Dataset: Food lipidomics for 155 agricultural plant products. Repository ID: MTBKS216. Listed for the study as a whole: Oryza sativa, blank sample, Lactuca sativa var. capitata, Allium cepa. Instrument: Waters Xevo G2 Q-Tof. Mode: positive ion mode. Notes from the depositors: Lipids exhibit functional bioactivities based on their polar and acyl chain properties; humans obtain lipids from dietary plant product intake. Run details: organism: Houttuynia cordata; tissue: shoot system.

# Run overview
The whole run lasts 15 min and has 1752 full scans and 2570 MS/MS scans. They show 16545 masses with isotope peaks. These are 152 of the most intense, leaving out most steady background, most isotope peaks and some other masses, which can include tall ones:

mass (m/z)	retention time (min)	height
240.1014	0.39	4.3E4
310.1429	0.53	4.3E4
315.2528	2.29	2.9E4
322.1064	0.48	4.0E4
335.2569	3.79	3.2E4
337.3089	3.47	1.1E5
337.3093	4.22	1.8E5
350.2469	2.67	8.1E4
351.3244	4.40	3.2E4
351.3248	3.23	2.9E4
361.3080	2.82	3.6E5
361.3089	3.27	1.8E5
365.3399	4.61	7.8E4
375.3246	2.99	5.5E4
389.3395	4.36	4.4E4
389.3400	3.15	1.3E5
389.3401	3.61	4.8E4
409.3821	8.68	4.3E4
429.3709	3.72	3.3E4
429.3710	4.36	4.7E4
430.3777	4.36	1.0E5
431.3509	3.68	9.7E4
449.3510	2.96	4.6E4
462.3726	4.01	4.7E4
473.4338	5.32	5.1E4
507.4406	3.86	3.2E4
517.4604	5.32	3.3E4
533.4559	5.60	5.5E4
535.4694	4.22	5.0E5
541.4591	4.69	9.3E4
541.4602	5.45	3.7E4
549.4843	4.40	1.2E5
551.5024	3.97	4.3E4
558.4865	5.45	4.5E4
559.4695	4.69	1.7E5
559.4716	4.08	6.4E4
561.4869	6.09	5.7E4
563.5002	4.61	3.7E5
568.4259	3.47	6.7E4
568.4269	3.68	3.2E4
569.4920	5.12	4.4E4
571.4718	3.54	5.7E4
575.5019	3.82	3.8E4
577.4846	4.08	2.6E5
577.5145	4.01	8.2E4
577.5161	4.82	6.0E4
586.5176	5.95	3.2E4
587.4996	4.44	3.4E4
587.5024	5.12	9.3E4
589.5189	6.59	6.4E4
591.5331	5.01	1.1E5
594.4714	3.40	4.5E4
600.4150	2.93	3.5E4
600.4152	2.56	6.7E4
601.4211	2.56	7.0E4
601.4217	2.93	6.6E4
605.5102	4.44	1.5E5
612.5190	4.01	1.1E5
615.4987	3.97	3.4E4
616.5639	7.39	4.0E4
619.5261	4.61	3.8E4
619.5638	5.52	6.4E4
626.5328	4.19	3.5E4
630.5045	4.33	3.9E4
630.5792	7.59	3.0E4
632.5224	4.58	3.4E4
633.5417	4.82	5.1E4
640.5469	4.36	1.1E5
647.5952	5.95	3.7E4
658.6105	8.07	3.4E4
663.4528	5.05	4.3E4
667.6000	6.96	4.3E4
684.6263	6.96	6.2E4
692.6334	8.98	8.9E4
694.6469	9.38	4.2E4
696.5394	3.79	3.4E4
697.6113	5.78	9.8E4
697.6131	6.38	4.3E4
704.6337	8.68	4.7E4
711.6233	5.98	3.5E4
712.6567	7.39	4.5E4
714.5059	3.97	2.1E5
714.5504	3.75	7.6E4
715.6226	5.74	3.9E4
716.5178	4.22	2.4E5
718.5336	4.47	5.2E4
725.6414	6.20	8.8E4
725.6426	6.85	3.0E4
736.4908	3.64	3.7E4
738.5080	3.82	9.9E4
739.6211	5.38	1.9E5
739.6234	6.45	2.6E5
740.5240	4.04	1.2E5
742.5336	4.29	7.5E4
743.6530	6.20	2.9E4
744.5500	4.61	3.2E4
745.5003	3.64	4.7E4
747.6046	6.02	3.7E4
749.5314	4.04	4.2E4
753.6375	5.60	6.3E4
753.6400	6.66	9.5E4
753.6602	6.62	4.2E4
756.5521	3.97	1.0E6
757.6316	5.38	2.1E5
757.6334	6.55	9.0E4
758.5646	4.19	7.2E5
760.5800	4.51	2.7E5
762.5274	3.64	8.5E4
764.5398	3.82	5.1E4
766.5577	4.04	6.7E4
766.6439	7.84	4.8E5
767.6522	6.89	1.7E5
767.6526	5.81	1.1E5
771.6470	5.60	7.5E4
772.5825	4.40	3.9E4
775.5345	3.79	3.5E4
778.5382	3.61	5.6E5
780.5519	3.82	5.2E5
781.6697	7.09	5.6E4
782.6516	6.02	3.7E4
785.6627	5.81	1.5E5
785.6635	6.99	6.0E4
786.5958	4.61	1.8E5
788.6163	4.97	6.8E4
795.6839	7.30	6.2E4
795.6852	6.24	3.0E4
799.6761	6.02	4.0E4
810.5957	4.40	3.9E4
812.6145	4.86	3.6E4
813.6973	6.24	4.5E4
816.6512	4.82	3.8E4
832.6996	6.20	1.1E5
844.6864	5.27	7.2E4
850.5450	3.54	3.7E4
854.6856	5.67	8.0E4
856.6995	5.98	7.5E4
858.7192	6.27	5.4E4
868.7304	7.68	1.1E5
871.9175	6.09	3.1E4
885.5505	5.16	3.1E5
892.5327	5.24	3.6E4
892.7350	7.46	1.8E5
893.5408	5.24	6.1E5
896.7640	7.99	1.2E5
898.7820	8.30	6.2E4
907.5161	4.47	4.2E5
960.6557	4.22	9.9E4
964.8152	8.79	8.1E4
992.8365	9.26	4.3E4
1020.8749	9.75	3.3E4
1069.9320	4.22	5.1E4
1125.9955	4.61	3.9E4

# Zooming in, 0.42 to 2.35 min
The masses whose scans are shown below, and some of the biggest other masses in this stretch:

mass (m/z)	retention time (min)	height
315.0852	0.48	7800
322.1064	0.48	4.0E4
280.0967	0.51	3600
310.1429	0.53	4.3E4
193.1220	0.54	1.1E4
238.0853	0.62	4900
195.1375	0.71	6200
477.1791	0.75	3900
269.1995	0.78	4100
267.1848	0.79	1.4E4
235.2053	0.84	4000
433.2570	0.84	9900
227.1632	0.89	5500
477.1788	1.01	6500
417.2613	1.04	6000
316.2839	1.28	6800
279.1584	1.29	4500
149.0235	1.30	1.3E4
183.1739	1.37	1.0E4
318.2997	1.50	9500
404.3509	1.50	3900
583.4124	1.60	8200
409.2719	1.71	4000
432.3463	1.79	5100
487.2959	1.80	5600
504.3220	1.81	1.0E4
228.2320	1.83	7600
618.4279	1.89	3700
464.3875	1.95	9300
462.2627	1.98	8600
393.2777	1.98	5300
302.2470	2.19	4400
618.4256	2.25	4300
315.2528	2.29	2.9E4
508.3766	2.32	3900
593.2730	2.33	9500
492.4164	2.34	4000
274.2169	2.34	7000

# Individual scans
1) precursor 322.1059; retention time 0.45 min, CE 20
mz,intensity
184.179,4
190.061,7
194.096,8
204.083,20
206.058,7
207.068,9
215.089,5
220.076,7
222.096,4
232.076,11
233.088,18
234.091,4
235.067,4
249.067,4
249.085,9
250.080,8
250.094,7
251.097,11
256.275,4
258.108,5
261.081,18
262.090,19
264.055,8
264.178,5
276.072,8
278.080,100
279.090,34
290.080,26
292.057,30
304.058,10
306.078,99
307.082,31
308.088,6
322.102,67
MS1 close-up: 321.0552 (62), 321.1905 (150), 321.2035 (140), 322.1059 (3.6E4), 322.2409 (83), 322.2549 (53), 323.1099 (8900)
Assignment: Ion formula C19H16NO4+; adduct and structure open.

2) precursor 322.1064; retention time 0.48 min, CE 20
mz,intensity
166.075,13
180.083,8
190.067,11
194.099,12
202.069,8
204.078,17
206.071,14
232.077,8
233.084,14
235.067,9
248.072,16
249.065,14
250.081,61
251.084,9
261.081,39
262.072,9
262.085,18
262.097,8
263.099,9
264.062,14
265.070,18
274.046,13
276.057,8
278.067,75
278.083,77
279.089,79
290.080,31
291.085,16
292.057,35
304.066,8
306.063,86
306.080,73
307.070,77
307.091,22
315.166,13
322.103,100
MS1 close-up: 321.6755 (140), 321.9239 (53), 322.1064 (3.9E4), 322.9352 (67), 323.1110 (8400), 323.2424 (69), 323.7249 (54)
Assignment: Mass differences fit CH4O to 290.080, C5H8O4 to 190.067. No formula scored well. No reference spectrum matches.

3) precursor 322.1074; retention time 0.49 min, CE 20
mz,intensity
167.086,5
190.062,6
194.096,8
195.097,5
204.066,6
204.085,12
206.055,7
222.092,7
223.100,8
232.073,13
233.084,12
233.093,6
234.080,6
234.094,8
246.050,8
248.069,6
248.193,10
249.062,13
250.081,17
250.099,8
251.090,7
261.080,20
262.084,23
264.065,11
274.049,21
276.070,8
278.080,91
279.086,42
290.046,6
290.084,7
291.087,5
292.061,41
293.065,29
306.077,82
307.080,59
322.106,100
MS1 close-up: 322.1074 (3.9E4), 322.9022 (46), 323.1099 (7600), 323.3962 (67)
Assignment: Ion formula C19H16NO4+; adduct and structure open.

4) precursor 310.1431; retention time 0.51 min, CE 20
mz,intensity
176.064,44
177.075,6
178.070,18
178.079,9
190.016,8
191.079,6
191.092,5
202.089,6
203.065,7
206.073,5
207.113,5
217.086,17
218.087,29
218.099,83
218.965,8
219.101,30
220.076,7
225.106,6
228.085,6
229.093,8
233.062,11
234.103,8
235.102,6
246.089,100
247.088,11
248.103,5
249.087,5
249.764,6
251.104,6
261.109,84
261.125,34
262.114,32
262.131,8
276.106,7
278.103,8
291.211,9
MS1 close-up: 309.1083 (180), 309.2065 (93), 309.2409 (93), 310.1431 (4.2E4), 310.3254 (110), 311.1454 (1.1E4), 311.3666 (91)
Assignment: Ion formula probably C19H20NO3+. Some main peaks are unassigned, so the spectrum may be mixed.

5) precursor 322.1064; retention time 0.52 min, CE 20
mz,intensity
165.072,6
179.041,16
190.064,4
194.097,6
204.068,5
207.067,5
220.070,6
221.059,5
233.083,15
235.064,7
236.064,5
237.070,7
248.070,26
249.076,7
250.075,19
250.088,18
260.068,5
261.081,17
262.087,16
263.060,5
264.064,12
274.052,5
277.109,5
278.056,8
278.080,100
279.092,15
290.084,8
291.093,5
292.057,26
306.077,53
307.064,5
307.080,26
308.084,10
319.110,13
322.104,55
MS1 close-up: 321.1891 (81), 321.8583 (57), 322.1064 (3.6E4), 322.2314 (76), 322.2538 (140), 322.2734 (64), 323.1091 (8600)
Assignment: Ion formula C19H16NO4+; adduct and structure open.

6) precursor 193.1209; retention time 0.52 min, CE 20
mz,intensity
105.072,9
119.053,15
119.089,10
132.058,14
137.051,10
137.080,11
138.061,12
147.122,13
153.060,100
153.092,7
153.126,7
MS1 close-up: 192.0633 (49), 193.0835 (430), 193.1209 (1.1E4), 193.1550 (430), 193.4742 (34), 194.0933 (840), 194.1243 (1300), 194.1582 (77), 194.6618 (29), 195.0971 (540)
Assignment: Ion formula probably C12H17O2+. A better scan would help confirm this. Some main peaks are unassigned, so the spectrum may be mixed.

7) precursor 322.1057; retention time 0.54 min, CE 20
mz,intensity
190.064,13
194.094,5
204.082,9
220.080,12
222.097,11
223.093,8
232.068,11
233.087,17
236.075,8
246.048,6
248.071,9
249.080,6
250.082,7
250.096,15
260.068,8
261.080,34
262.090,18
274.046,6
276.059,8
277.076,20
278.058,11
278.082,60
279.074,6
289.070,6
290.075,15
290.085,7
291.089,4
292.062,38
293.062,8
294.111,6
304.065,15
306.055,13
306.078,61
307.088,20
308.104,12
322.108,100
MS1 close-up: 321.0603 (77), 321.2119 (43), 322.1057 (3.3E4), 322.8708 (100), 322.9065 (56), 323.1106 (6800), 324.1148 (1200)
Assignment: Assigned ions: 306.078 C18H12NO4+, 292.062 C17H10NO4+, 278.082 C17H12NO3+, 248.071 C16H10NO2+, 204.082 C15H10N+, 190.064 C14H8N+. Ion formula C19H16NO4+; adduct and structure open.

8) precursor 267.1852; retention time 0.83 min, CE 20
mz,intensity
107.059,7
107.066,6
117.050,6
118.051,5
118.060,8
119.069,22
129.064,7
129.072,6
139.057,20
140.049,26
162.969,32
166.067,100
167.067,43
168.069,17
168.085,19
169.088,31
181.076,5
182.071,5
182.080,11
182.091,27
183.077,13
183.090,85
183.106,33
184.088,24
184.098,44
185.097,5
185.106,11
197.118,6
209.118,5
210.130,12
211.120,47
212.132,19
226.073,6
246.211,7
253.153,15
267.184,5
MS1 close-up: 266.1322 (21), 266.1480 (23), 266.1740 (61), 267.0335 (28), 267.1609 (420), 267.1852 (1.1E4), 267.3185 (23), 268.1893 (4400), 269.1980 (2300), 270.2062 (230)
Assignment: C18H23N2+; most likely C18H22N2 as [M+H]+. No structure assigned.

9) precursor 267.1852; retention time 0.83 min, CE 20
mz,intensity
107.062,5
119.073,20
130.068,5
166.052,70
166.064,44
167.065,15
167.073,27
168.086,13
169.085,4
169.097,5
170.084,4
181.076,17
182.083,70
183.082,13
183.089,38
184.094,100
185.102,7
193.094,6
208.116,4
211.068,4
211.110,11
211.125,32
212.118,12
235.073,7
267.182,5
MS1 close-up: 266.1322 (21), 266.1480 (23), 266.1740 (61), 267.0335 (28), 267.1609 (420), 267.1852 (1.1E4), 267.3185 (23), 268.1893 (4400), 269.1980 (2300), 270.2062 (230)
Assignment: Mass differences fit C4H8 to 211.125. Ion formula probably C18H23N2+. A better scan would help confirm this.

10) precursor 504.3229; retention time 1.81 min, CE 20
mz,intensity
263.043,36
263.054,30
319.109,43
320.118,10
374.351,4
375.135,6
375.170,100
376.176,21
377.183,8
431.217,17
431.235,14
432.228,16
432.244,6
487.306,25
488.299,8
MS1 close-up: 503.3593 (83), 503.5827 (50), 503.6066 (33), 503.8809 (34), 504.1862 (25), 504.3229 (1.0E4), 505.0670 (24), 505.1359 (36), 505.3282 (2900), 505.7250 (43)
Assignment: [M+NH4]+ of C29H43O4P; best candidate, uncertain: CC(C)(C)c1cc2c(c(C(C)(C)C)c1)OP(=O)(O)Oc1c(cc(C(C)(C)C)cc1C(C)(C)C)C2.
Candidates for C29H43O4P [M+NH4]+, with the chance of each: CC(C)(C)c1cc2c(c(C(C)(C)C)c1)OP(=O)(O)Oc1c(cc(C(C)(C)C)cc1C(C)(C)C)C2 58%; none of these 42%

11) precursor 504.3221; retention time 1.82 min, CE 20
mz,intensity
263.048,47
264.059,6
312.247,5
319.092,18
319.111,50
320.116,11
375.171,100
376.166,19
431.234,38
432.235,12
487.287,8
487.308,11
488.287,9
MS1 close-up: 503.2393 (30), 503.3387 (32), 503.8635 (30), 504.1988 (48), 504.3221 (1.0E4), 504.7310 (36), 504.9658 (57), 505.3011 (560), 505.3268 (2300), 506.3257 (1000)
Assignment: [M+NH4]+ of C29H43O4P; best candidate, uncertain: CC(C)(C)c1cc2c(c(C(C)(C)C)c1)OP(=O)(O)Oc1c(cc(C(C)(C)C)cc1C(C)(C)C)C2.
Candidates for C29H43O4P [M+NH4]+, with the chance of each: CC(C)(C)c1cc2c(c(C(C)(C)C)c1)OP(=O)(O)Oc1c(cc(C(C)(C)C)cc1C(C)(C)C)C2 59%; none of these 41%

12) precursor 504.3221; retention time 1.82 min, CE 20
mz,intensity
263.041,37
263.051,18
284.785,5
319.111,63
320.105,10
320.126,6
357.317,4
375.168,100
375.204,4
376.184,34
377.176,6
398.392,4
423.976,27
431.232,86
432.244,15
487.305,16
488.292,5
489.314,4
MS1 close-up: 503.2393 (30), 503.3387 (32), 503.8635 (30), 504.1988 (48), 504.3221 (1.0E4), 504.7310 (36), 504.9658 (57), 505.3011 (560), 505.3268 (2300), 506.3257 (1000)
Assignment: [M+NH4]+ of C29H43O4P; best candidate, uncertain: CC(C)(C)c1cc2c(c(C(C)(C)C)c1)OP(=O)(O)Oc1c(cc(C(C)(C)C)cc1C(C)(C)C)C2.
Candidates for C29H43O4P [M+NH4]+, with the chance of each: CC(C)(C)c1cc2c(c(C(C)(C)C)c1)OP(=O)(O)Oc1c(cc(C(C)(C)C)cc1C(C)(C)C)C2 59%; none of these 41%

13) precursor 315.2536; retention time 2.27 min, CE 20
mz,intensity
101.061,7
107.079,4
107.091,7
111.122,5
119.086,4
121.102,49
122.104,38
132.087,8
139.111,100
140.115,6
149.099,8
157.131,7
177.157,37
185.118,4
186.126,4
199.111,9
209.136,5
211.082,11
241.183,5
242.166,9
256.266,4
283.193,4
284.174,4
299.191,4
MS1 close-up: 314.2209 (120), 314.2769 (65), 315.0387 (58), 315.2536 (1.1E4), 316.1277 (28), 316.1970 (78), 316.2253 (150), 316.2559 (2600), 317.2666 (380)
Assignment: C18H35O4+; most likely C18H34O4 as [M+H]+. No structure assigned.
Candidates for C18H34O4 [M+H]+, with the chance of each: Dibutyl sebacate, CCCCOC(=O)CCCCCCCCC(=O)OCCCC 33%; 10-octoxy-10-oxodecanoic acid, CCCCCCCCOC(=O)CCCCCCCCC(=O)O 5%; none of these 62%

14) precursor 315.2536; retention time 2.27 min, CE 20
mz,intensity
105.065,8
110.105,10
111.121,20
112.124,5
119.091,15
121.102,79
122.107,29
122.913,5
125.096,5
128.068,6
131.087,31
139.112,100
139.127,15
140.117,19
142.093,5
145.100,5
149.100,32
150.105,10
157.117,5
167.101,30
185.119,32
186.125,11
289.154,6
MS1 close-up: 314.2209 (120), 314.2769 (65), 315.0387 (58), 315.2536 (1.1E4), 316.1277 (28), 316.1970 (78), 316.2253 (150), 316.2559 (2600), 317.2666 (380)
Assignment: [M+H]+ of C18H34O4; a weak lead is Dibutyl sebacate, CCCCOC(=O)CCCCCCCCC(=O)OCCCC or something close to it.
Candidates for C18H34O4 [M+H]+, with the chance of each: Dibutyl sebacate, CCCCOC(=O)CCCCCCCCC(=O)OCCCC 33%; 10-octoxy-10-oxodecanoic acid, CCCCCCCCOC(=O)CCCCCCCCC(=O)O 5%; none of these 62%

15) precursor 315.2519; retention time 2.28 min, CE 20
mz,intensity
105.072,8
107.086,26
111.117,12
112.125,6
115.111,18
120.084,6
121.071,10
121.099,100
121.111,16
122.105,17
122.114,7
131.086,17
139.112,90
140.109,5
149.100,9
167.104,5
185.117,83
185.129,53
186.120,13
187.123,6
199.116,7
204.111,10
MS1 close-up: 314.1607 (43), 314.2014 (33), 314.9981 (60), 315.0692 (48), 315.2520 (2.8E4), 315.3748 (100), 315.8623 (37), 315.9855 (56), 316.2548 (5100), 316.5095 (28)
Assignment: Fragment formulas: 185.117 C10H17O3+, 139.112 C9H15O+, 115.111 C7H15O+, 107.086 C8H11+. Ion formula C18H35O4+; adduct and structure open.

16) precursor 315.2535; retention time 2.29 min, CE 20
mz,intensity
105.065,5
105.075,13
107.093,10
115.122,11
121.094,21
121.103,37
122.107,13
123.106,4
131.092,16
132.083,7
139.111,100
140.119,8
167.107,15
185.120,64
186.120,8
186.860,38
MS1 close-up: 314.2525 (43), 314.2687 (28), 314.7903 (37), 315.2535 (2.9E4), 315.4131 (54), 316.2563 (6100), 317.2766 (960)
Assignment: Assigned ions: 167.107 C10H15O2+, 139.111 C9H15O+, 121.103 C9H13+. [M+H]+ of C18H34O4; best candidate, uncertain: Dibutyl sebacate, CCCCOC(=O)CCCCCCCCC(=O)OCCCC. Some main peaks are unassigned, so the spectrum may be mixed.

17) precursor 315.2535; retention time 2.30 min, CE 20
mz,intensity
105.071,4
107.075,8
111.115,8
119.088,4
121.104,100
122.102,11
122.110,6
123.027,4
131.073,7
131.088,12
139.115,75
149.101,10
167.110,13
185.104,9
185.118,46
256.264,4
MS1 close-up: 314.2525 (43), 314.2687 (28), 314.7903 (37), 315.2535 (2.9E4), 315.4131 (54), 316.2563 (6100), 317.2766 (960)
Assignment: Ion formula C18H35O4+; adduct and structure open. A better scan would help confirm this. Some main peaks are unassigned, so the spectrum may be mixed.

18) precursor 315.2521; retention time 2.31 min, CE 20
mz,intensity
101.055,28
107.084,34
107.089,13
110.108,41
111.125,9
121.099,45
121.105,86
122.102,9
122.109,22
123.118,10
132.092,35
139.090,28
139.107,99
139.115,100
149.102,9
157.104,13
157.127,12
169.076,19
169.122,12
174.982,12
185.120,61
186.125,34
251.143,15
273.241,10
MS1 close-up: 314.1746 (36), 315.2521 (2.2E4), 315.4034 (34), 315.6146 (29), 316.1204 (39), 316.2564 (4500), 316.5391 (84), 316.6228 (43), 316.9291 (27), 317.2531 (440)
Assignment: Assigned product ions: 273.241 C16H33O3+, 169.122 C10H17O2+, 123.118 C9H15+, 107.084 C8H11+. Ion formula C18H35O4+; adduct and structure open. Some main peaks are unassigned, so the spectrum may be mixed.

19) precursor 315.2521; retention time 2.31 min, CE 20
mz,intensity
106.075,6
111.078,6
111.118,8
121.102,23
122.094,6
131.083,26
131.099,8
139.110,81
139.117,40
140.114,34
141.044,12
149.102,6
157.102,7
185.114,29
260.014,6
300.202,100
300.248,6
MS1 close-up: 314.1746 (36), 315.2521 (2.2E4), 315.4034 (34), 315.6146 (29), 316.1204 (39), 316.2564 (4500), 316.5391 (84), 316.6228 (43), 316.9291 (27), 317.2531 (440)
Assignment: Ion formula C18H35O4+; adduct and structure open. A better scan would help confirm this. Some main peaks are unassigned, so the spectrum may be mixed.

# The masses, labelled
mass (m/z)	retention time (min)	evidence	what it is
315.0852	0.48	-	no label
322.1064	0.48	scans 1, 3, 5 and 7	C19H16NO4+
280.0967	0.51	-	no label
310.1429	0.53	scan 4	tentatively C19H20NO3+ (the spectrum may be mixed)
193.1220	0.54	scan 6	tentatively C12H17O2+ (the spectrum may be mixed)
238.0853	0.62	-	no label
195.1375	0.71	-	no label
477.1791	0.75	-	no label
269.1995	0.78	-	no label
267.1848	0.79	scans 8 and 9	probably C18H22N2 [M+H]+
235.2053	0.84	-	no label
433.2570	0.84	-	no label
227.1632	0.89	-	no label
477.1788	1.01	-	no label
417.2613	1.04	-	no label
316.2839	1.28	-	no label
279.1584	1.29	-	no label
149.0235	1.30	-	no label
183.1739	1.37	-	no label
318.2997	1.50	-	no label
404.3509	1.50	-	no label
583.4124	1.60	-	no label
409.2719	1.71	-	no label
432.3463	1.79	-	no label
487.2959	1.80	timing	probably [M+H]+ of the molecule that gives 504.3220 (C29H43O4P), usually a lab contaminant
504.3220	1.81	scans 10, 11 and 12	tentatively CC(C)(C)c1cc2c(c(C(C)(C)C)c1)OP(=O)(O)Oc1c(cc(C(C)(C)C)cc1C(C)(C)C)C2, C29H43O4P [M+NH4]+, usually a lab contaminant
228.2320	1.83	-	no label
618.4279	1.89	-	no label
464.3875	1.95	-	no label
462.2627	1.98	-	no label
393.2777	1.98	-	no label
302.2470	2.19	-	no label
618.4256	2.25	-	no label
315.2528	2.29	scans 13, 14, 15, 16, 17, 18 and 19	tentatively Dibutyl sebacate or an isomer, C18H34O4 [M+H]+, usually a lab contaminant
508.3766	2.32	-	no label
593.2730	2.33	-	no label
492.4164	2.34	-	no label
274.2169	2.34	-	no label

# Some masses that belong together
- At 1.81 min, 2 masses probably come from one molecule, tentatively CC(C)(C)c1cc2c(c(C(C)(C)C)c1)OP(=O)(O)Oc1c(cc(C(C)(C)C)cc1C(C)(C)C)C2 (C29H43O4P), usually a lab contaminant: 504.3220 [M+NH4]+ and 487.2959 [M+H]+.